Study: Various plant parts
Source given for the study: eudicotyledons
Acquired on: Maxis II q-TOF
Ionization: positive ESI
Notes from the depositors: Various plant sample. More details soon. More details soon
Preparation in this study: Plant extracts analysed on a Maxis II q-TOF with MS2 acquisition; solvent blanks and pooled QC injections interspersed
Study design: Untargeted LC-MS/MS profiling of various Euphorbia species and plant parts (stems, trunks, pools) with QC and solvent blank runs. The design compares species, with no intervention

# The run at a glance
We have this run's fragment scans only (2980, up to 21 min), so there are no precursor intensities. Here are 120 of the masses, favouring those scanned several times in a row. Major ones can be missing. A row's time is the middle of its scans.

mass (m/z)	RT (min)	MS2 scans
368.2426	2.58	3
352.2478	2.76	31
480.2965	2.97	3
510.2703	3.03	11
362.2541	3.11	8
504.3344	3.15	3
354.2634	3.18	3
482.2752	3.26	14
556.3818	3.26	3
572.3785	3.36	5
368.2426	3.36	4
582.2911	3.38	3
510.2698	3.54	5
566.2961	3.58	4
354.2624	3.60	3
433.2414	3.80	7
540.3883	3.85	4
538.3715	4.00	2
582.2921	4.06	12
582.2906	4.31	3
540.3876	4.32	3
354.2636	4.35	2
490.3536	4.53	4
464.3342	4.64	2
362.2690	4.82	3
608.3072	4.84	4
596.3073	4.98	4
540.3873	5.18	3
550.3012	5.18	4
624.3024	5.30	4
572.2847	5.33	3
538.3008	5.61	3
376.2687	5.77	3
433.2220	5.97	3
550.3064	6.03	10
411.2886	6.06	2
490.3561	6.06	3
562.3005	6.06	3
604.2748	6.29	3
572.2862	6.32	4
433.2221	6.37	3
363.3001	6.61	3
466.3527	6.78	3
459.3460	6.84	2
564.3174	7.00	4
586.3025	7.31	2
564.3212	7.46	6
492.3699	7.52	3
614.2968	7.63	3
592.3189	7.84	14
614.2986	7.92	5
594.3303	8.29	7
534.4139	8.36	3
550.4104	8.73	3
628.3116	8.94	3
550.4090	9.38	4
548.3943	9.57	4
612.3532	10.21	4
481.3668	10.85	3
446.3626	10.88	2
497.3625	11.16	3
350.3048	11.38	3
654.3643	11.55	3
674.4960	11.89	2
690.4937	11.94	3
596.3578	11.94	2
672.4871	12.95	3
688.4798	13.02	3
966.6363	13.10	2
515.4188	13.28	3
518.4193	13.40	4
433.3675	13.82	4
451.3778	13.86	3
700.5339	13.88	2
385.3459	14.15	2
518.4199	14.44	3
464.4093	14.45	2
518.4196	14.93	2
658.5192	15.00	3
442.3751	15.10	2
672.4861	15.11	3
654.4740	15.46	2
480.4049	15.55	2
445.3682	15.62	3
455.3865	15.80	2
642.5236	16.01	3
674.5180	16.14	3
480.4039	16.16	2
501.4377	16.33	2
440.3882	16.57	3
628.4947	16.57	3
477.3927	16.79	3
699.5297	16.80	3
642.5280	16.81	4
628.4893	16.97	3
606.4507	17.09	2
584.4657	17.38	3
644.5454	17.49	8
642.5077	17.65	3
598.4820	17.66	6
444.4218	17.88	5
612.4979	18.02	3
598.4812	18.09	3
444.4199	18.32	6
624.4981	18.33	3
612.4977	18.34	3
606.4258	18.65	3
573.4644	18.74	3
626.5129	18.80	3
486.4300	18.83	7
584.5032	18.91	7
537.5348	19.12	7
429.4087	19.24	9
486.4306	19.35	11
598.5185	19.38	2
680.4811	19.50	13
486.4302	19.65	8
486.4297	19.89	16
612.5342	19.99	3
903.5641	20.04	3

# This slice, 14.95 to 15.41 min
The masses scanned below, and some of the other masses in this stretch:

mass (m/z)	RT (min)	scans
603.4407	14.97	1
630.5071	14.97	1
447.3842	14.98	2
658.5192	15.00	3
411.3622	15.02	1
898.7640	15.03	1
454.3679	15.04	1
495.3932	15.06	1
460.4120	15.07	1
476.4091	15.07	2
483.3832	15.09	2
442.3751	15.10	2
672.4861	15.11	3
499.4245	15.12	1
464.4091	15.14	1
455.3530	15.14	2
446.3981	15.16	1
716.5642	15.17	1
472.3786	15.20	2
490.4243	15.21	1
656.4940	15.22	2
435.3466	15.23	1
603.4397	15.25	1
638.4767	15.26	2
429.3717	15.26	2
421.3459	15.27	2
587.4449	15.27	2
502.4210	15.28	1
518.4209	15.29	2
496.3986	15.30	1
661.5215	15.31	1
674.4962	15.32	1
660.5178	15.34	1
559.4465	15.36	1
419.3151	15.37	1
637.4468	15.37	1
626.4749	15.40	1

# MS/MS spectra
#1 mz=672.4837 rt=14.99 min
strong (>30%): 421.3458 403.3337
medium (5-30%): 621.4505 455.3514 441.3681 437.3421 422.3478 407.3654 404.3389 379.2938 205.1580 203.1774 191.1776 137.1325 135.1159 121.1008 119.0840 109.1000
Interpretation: Ion formula probably C40H66NO7+.
Candidates for C40H62O7 [M+NH4]+, with the chance of each:
CC=C(C)C(=O)OC1C(OC(=O)C(C)=CC)C2(CO)C(O)CC3(C)C(=CCC4C5(C)CCC(O)C(C)(C)C5CCC43C)C2CC1(C)C, p=0.15
not listed, p=0.85
Peaks:
m/z 109.1000 C8H13+
m/z 119.0840 C9H11+
m/z 137.1325 C10H17+
m/z 205.1580 C14H21O+
m/z 403.3337 C30H43+
m/z 407.3654 C30H47+
m/z 421.3458 C30H45O+
m/z 441.3681 C30H49O2+
m/z 455.3514 C30H47O3+

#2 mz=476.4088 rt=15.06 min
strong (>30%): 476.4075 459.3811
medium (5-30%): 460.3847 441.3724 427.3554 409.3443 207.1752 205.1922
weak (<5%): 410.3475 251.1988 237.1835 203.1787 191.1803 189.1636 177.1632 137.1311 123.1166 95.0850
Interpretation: Ion C30H54NO3+, likely [M+NH4]+ of C30H50O3; structure open.
Peaks:
m/z 95.0850 C7H11+
m/z 137.1311 C10H17+
m/z 177.1632 C13H21+
m/z 205.1922 C15H25+
m/z 207.1752 C14H23O+
m/z 237.1835 C15H25O2+
m/z 251.1988 C16H27O2+
m/z 409.3443 C29H45O+
m/z 427.3554 C29H47O2+
m/z 441.3724 C30H49O2+ loss of H2O + NH3
m/z 459.3811 C30H51O3+ loss of NH3
m/z 476.4075 C30H54NO3+ (precursor)

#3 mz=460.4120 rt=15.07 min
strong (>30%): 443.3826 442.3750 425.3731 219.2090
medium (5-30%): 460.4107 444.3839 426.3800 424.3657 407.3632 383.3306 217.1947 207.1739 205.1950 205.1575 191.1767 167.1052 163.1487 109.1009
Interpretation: Ion C30H54NO2+, likely [M+NH4]+ of C30H50O2; structure open.
Peaks:
m/z 109.1009 C8H13+
m/z 167.1052 C10H15O2+
m/z 205.1575 C14H21O+
m/z 205.1950 C15H25+
m/z 207.1739 C14H23O+
m/z 217.1947 C16H25+
m/z 219.2090 C16H27+
m/z 383.3306 C27H43O+
m/z 407.3632 C30H47+ loss of 2 H2O + NH3
m/z 425.3731 C30H49O+ loss of H2O + NH3
m/z 443.3826 C30H51O2+ loss of NH3
m/z 460.4107 C30H54NO2+ (precursor)

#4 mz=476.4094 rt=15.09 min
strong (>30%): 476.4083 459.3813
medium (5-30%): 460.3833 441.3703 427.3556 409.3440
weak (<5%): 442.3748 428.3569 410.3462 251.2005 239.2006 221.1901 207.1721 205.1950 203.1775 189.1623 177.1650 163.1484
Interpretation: Ion formula C30H54NO3+; adduct and structure open.
Peaks:
m/z 207.1721 C14H23O+
m/z 221.1901 C15H25O+
m/z 239.2006 C15H27O2+
m/z 251.2005 C16H27O2+
m/z 409.3440 C29H45O+
m/z 427.3556 C29H47O2+
m/z 441.3703 C30H49O2+ loss of H2O + NH3
m/z 459.3813 C30H51O3+ loss of NH3
m/z 476.4083 C30H54NO3+ (precursor)

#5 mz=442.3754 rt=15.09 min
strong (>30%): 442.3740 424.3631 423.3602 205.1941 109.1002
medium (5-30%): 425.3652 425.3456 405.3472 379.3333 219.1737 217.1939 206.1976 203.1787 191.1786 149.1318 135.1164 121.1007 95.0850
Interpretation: Ion formula C30H49O2+; adduct and structure open. The selected precursor is its M+1 isotope peak.

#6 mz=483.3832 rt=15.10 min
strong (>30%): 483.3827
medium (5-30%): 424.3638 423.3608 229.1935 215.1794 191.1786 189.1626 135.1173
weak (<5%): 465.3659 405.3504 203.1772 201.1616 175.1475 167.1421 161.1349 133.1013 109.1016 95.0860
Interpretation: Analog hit: methyl betulonate | C=C(C)C1CCC2(C(=O)OC)CCC3(C)C(CCC4C5(C)CCC(=O)C(C)(C)C5CCC43C)C12 | [M+H]+ | delta +14.0157 | +CH2. Ion C32H51O3+, neutral C32H50O3. The link is tentative.
Peaks:
m/z 95.0860 C7H11+
m/z 109.1016 C8H13+
m/z 133.1013 C10H13+
m/z 175.1475 C13H19+
m/z 201.1616 C15H21+
m/z 215.1794 C16H23+
m/z 229.1935 C17H25+
m/z 405.3504 C30H45+ loss of C2H6O3
m/z 423.3608 C30H47O+ loss of C2H4O2
m/z 483.3827 C32H51O3+ (precursor)

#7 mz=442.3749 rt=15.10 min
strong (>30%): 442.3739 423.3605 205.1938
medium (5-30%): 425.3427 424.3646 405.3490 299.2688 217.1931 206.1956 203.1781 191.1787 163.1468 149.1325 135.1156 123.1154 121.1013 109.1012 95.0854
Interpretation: Ion formula probably C30H49O2+. The selected precursor is its M+1 isotope peak.

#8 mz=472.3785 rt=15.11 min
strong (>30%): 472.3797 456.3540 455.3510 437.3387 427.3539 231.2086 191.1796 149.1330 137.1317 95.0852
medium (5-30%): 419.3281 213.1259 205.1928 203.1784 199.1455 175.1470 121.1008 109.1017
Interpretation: Ion formula probably C30H50NO3+.
Peaks:
m/z 95.0852 C7H11+
m/z 109.1017 C8H13+
m/z 137.1317 C10H17+
m/z 175.1470 C13H19+
m/z 199.1455 C15H19+
m/z 205.1928 C15H25+
m/z 213.1259 C15H17O+
m/z 231.2086 C17H27+
m/z 419.3281 C30H43O+ loss of 2 H2O + NH3
m/z 427.3539 C29H47O2+ loss of CH3NO
m/z 437.3387 C30H45O2+ loss of H2O + NH3
m/z 455.3510 C30H47O3+ loss of NH3
m/z 472.3797 C30H50NO3+ (precursor)

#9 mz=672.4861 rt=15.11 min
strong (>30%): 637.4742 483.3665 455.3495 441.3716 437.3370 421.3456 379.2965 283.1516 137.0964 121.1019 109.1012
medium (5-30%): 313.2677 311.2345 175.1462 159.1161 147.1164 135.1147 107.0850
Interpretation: Formula candidates: C40H66NO7+, score 0.15; C37H70NO7S+, score 0.09.

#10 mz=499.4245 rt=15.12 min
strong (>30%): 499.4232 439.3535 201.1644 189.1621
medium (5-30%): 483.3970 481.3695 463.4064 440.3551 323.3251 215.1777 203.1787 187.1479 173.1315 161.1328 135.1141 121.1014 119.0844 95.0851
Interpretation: Ion formula probably C32H55N2O2+. Another ion of the same compound would help confirm this.
Peaks:
m/z 95.0851 C7H11+
m/z 119.0844 C9H11+
m/z 173.1315 C13H17+
m/z 187.1479 C14H19+
m/z 201.1644 C15H21+
m/z 215.1777 C16H23+
m/z 439.3535 C30H47O2+ loss of C2H8N2
m/z 463.4064 C32H51N2+ loss of 2 H2O
m/z 483.3970 C31H51N2O2+ loss of CH4
m/z 499.4232 C32H55N2O2+ (precursor)

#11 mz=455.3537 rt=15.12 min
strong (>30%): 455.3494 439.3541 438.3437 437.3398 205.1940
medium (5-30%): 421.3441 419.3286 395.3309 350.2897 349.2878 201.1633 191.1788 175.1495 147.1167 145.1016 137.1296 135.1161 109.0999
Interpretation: Ion formula C30H47O3+; adduct and structure open.
Peaks:
m/z 109.0999 C8H13+
m/z 145.1016 C11H13+
m/z 147.1167 C11H15+
m/z 175.1495 C13H19+
m/z 201.1633 C15H21+
m/z 205.1940 C15H25+
m/z 349.2878 C26H37+ loss of C4H10O3
m/z 395.3309 C28H43O+ loss of C2H4O2
m/z 419.3286 C30H43O+ loss of 2 H2O
m/z 437.3398 C30H45O2+ loss of H2O
m/z 455.3494 C30H47O3+ (precursor)

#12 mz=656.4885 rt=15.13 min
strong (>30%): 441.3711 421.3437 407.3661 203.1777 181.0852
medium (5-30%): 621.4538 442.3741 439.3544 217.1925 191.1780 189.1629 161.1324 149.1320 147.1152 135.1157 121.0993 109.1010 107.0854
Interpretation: Ion formula probably C40H66NO6+.
Peaks:
m/z 107.0854 C8H11+
m/z 109.1010 C8H13+
m/z 147.1152 C11H15+
m/z 181.0852 C10H13O3+
m/z 217.1925 C16H25+
m/z 407.3661 C30H47+
m/z 421.3437 C30H45O+
m/z 439.3544 C30H47O2+
m/z 441.3711 C30H49O2+
m/z 621.4538 C40H61O5+ loss of H2O + NH3

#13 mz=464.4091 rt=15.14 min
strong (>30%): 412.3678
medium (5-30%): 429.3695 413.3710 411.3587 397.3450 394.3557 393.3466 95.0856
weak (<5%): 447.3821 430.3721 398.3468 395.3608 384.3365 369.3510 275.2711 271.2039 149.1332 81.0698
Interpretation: Ion C29H54NO3+, likely [M+NH4]+ of C29H50O3; structure open. Class: Steroids and steroid derivatives.
Peaks:
m/z 95.0856 C7H11+
m/z 393.3466 C29H45+
m/z 397.3450 C28H45O+
m/z 411.3587 C29H47O+ loss of 2 H2O + NH3
m/z 429.3695 C29H49O2+ loss of H2O + NH3

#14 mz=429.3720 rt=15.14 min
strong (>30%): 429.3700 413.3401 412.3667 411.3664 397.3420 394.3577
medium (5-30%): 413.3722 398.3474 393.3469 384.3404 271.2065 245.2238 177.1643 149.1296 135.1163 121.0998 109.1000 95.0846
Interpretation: Ion C29H49O2+, likely [M+H]+ of C29H48O2; structure open. Class: Steroids and steroid derivatives.
Peaks:
m/z 95.0846 C7H11+
m/z 109.1000 C8H13+
m/z 177.1643 C13H21+
m/z 245.2238 C18H29+ loss of C11H20O2
m/z 271.2065 C19H27O+ loss of C10H22O
m/z 393.3469 C29H45+ loss of 2 H2O
m/z 397.3420 C28H45O+ loss of CH4O
m/z 413.3401 C28H45O2+ loss of CH4
m/z 429.3700 C29H49O2+ (precursor)

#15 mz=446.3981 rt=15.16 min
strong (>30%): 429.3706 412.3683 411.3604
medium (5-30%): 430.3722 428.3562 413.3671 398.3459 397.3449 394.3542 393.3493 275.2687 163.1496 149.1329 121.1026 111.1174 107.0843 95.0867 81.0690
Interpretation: Ion C29H52NO2+, likely [M+NH4]+ of C29H48O2; structure open.
Peaks:
m/z 81.0690 C6H9+
m/z 95.0867 C7H11+
m/z 107.0843 C8H11+
m/z 111.1174 C8H15+
m/z 393.3493 C29H45+ loss of 2 H2O + NH3
m/z 397.3449 C28H45O+
m/z 411.3604 C29H47O+ loss of H2O + NH3
m/z 429.3706 C29H49O2+ loss of NH3

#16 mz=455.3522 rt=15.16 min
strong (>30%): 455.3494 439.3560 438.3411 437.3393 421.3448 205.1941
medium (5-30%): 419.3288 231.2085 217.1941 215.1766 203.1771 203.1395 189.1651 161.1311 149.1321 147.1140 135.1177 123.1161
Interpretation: Ion formula C30H47O3+; adduct and structure open.
Peaks:
m/z 205.1941 C15H25+
m/z 215.1766 C16H23+
m/z 217.1941 C16H25+
m/z 231.2085 C17H27+
m/z 419.3288 C30H43O+ loss of 2 H2O
m/z 437.3393 C30H45O2+ loss of H2O
m/z 455.3494 C30H47O3+ (precursor)

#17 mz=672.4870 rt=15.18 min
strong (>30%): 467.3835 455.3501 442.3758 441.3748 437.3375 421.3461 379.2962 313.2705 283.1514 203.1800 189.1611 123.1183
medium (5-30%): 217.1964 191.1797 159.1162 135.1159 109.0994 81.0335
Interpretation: Formula candidates: C40H66NO7+, score 0.12.

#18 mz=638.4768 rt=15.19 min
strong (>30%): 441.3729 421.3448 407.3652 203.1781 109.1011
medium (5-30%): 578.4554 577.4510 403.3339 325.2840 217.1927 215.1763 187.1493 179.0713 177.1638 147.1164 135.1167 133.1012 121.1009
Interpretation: Ion formula C40H64NO5+; adduct and structure open.
Peaks:
m/z 109.1011 C8H13+
m/z 133.1012 C10H13+
m/z 147.1164 C11H15+
m/z 177.1638 C13H21+
m/z 179.0713 C10H11O3+
m/z 187.1493 C14H19+
m/z 217.1927 C16H25+
m/z 403.3339 C30H43+
m/z 407.3652 C30H47+
m/z 421.3448 C30H45O+
m/z 441.3729 C30H49O2+ loss of C10H15NO3
m/z 578.4554 C38H60NO3+ loss of C2H4O2

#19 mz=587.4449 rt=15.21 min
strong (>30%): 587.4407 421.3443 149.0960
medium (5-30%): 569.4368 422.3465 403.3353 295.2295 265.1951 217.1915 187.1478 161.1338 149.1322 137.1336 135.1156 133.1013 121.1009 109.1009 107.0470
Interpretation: Ion formula probably C40H59O3+.
Peaks:
m/z 107.0470 C7H7O+
m/z 109.1009 C8H13+
m/z 133.1013 C10H13+
m/z 137.1336 C10H17+
m/z 149.0960 C10H13O+
m/z 187.1478 C14H19+
m/z 265.1951 C20H25+
m/z 295.2295 C18H31O3+
m/z 403.3353 C30H43+ loss of C10H16O3
m/z 421.3443 C30H45O+ loss of C10H14O2
m/z 569.4368 C40H57O2+ loss of H2O
m/z 587.4407 C40H59O3+ (precursor)

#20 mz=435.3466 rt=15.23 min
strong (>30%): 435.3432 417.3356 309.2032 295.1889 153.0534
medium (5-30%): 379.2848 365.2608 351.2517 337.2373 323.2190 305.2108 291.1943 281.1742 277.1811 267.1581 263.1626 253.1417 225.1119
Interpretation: Ion formula probably C27H47O4+.
Peaks:
m/z 153.0534 C8H9O3+
m/z 225.1119 C12H17O4+
m/z 253.1417 C14H21O4+ loss of C13H26
m/z 263.1626 C16H23O3+ loss of C11H24O
m/z 267.1581 C15H23O4+ loss of C12H24
m/z 277.1811 C17H25O3+ loss of C10H22O
m/z 281.1742 C16H25O4+ loss of C11H22
m/z 291.1943 C18H27O3+ loss of C9H20O
m/z 295.1889 C17H27O4+ loss of C10H20
m/z 305.2108 C19H29O3+ loss of C8H18O
m/z 309.2032 C18H29O4+ loss of C9H18
m/z 323.2190 C19H31O4+ loss of C8H16
m/z 337.2373 C20H33O4+ loss of C7H14
m/z 351.2517 C21H35O4+ loss of C6H12
m/z 379.2848 C23H39O4+ loss of C4H8
m/z 417.3356 C27H45O3+ loss of H2O
m/z 435.3432 C27H47O4+ (precursor)

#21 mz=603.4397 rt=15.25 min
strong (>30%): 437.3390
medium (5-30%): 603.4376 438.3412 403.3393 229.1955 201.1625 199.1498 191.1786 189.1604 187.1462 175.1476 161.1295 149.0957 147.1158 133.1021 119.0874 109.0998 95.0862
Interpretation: Ion formula probably C40H59O4+. A better scan would help confirm this.
Peaks:
m/z 95.0862 C7H11+
m/z 109.0998 C8H13+
m/z 133.1021 C10H13+
m/z 147.1158 C11H15+
m/z 149.0957 C10H13O+
m/z 175.1476 C13H19+
m/z 187.1462 C14H19+
m/z 199.1498 C15H19+
m/z 201.1625 C15H21+
m/z 229.1955 C17H25+
m/z 403.3393 C30H43+
m/z 437.3390 C30H45O2+ loss of C10H14O2
m/z 603.4376 C40H59O4+ (precursor)

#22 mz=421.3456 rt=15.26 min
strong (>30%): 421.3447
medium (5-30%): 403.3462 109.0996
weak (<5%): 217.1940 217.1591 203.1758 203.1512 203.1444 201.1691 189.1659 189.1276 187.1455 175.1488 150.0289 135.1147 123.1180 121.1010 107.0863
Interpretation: Ion formula C30H45O+; adduct and structure open. A better scan would help confirm this.
Peaks:
m/z 107.0863 C8H11+
m/z 109.0996 C8H13+
m/z 175.1488 C13H19+
m/z 187.1455 C14H19+
m/z 189.1276 C13H17O+
m/z 203.1444 C14H19O+
m/z 217.1591 C15H21O+
m/z 217.1940 C16H25+
m/z 421.3447 C30H45O+ (precursor)

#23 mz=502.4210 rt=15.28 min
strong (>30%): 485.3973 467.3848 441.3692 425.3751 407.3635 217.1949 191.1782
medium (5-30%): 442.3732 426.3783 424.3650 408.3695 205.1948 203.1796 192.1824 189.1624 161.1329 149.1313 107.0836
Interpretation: Ion formula probably C32H56NO3+. A better scan would help confirm this.
Peaks:
m/z 107.0836 C8H11+
m/z 205.1948 C15H25+
m/z 217.1949 C16H25+
m/z 407.3635 C30H47+
m/z 425.3751 C30H49O+ loss of C2H7NO2
m/z 441.3692 C30H49O2+ loss of C2H7NO
m/z 467.3848 C32H51O2+ loss of H2O + NH3
m/z 485.3973 C32H53O3+ loss of NH3

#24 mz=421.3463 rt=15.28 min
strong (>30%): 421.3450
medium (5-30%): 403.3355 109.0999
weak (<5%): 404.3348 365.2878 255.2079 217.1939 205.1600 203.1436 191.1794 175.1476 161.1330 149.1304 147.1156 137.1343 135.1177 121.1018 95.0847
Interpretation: Ion formula C30H45O+; adduct and structure open.
Peaks:
m/z 95.0847 C7H11+
m/z 109.0999 C8H13+
m/z 147.1156 C11H15+
m/z 175.1476 C13H19+
m/z 203.1436 C14H19O+
m/z 205.1600 C14H21O+
m/z 217.1939 C16H25+
m/z 255.2079 C19H27+ loss of C11H18O
m/z 403.3355 C30H43+ loss of H2O
m/z 421.3450 C30H45O+ (precursor)

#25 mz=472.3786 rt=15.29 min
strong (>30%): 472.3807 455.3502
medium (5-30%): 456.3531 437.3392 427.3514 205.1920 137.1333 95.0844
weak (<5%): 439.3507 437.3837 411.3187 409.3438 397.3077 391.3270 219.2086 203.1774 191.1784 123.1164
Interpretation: Ion formula C30H50NO3+; adduct and structure open.
Peaks:
m/z 95.0844 C7H11+
m/z 137.1333 C10H17+
m/z 397.3077 C27H41O2+ loss of C3H9NO
m/z 409.3438 C29H45O+ loss of CH5NO2
m/z 427.3514 C29H47O2+ loss of CH3NO
m/z 437.3392 C30H45O2+ loss of H2O + NH3
m/z 455.3502 C30H47O3+ loss of NH3
m/z 472.3807 C30H50NO3+ (precursor)

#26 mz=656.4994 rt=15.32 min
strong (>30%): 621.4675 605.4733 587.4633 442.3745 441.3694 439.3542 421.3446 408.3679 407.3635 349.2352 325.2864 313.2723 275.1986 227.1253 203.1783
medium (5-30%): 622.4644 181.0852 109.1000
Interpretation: Ion formula probably C39H66N3O5+.
Peaks:
m/z 109.1000 C8H13+
m/z 181.0852 C10H13O3+
m/z 227.1253 C12H19O4+
m/z 313.2723 C19H37O3+
m/z 349.2352 C21H33O4+
m/z 587.4633 C37H63O5+ loss of C2H3N3
m/z 621.4675 C39H61N2O4+ loss of H2O + NH3

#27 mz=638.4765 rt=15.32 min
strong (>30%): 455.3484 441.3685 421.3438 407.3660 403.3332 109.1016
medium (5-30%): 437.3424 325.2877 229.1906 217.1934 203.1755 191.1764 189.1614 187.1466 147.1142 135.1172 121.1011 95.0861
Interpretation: Ion C40H64NO5+, likely [M+NH4]+ of C40H60O5; structure open.
Peaks:
m/z 95.0861 C7H11+
m/z 109.1016 C8H13+
m/z 187.1466 C14H19+
m/z 217.1934 C16H25+
m/z 325.2877 C24H37+
m/z 403.3332 C30H43+
m/z 407.3660 C30H47+
m/z 421.3438 C30H45O+
m/z 437.3424 C30H45O2+
m/z 441.3685 C30H49O2+ loss of C10H15NO3
m/z 455.3484 C30H47O3+ loss of C10H17NO2

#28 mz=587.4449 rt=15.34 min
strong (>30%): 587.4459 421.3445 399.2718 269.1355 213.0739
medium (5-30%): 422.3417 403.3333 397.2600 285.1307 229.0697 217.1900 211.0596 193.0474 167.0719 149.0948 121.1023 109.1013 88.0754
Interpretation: Fragments with one fitting formula: 88.0754 C4H10NO+.

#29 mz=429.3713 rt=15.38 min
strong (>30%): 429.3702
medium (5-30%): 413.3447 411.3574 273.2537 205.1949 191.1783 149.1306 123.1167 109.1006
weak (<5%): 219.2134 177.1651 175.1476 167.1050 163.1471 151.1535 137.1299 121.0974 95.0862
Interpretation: Ion C29H49O2+, likely [M+H]+ of C29H48O2; structure open.
Candidates for C29H48O2 [M+H]+, with the chance of each:
CC1OC(=O)CC2C1(C)CCC1C2(C)CCC2(C)C3CC(C)(C)CCC3(C)CCC12C, p=0.05
C=C(C)C1CCC2(C)C(CC=C3C(C(C)CC)C(C)(C)CCC32C)C1(C)CCC(=O)O, p=0.04
CC1CCC2(C)CCC3(C)C4CCC5(C)C(C)OC(=O)CCC5C4(C)CCC3(C)C2C1 (in silico), p=0.04
CC1CCC2(C)C(CCC3(C)C2CCC2C4C(C(=O)O)CCC4(C)CCC23C)C1(C)C, p=0.04
not listed, p=0.83
Peaks:
m/z 95.0862 C7H11+
m/z 109.1006 C8H13+
m/z 167.1050 C10H15O2+
m/z 175.1476 C13H19+
m/z 177.1651 C13H21+
m/z 205.1949 C15H25+
m/z 411.3574 C29H47O+ loss of H2O
m/z 413.3447 C28H45O2+ loss of CH4
m/z 429.3702 C29H49O2+ (precursor)

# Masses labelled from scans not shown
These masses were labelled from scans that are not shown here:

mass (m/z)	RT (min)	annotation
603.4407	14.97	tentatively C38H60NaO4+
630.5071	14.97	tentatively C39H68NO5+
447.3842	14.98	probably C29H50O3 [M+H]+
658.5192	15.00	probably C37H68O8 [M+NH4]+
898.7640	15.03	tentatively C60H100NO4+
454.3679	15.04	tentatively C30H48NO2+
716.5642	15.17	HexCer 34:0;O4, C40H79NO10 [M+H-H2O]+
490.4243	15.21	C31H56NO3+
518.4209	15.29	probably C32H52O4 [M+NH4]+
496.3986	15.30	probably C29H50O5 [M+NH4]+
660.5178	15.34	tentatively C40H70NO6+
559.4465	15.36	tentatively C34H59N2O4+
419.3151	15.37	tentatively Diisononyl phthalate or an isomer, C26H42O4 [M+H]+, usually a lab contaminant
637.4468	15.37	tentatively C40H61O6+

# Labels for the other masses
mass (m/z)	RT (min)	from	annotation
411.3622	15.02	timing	probably [M+H-2H2O]+ of the molecule that gives 447.3842 (C29H50O3)
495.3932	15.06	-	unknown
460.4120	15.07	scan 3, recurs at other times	probably C30H50O2 [M+NH4]+ (perhaps background, or a peak's tail)
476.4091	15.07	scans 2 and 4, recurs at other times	probably C30H50O3 [M+NH4]+ (perhaps background, or a peak's tail)
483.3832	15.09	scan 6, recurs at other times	probably C32H50O3 [M+H]+ (perhaps background, or a peak's tail)
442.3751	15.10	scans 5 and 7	perhaps an isotope peak of C30H49O2+
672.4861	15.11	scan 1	tentatively C40H66NO7+
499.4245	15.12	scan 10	tentatively C32H55N2O2+
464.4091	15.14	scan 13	probably C29H50O3 [M+NH4]+
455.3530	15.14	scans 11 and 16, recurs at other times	C30H47O3+ (perhaps background, or a peak's tail)
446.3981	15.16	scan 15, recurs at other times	probably C29H48O2 [M+NH4]+ (perhaps background, or a peak's tail)
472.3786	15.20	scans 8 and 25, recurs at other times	tentatively C30H50NO3+ (perhaps background, or a peak's tail)
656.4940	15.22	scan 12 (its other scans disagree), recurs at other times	tentatively C40H66NO6+ (perhaps background, or a peak's tail)
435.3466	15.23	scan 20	tentatively C27H47O4+
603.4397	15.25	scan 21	tentatively C40H59O4+
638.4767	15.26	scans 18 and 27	probably C40H60O5 [M+NH4]+
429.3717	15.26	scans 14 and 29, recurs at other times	probably C29H48O2 [M+H]+ (perhaps background, or a peak's tail)
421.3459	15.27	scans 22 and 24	probably C30H45O+
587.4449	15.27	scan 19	tentatively C40H59O3+
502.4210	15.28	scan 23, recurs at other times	tentatively C32H56NO3+ (perhaps background, or a peak's tail)
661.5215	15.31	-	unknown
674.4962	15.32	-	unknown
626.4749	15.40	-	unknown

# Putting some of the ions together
- At 14.98 min, 2 masses probably come from one molecule, C29H50O3: 447.3842 [M+H]+ and 411.3622 [M+H-2H2O]+.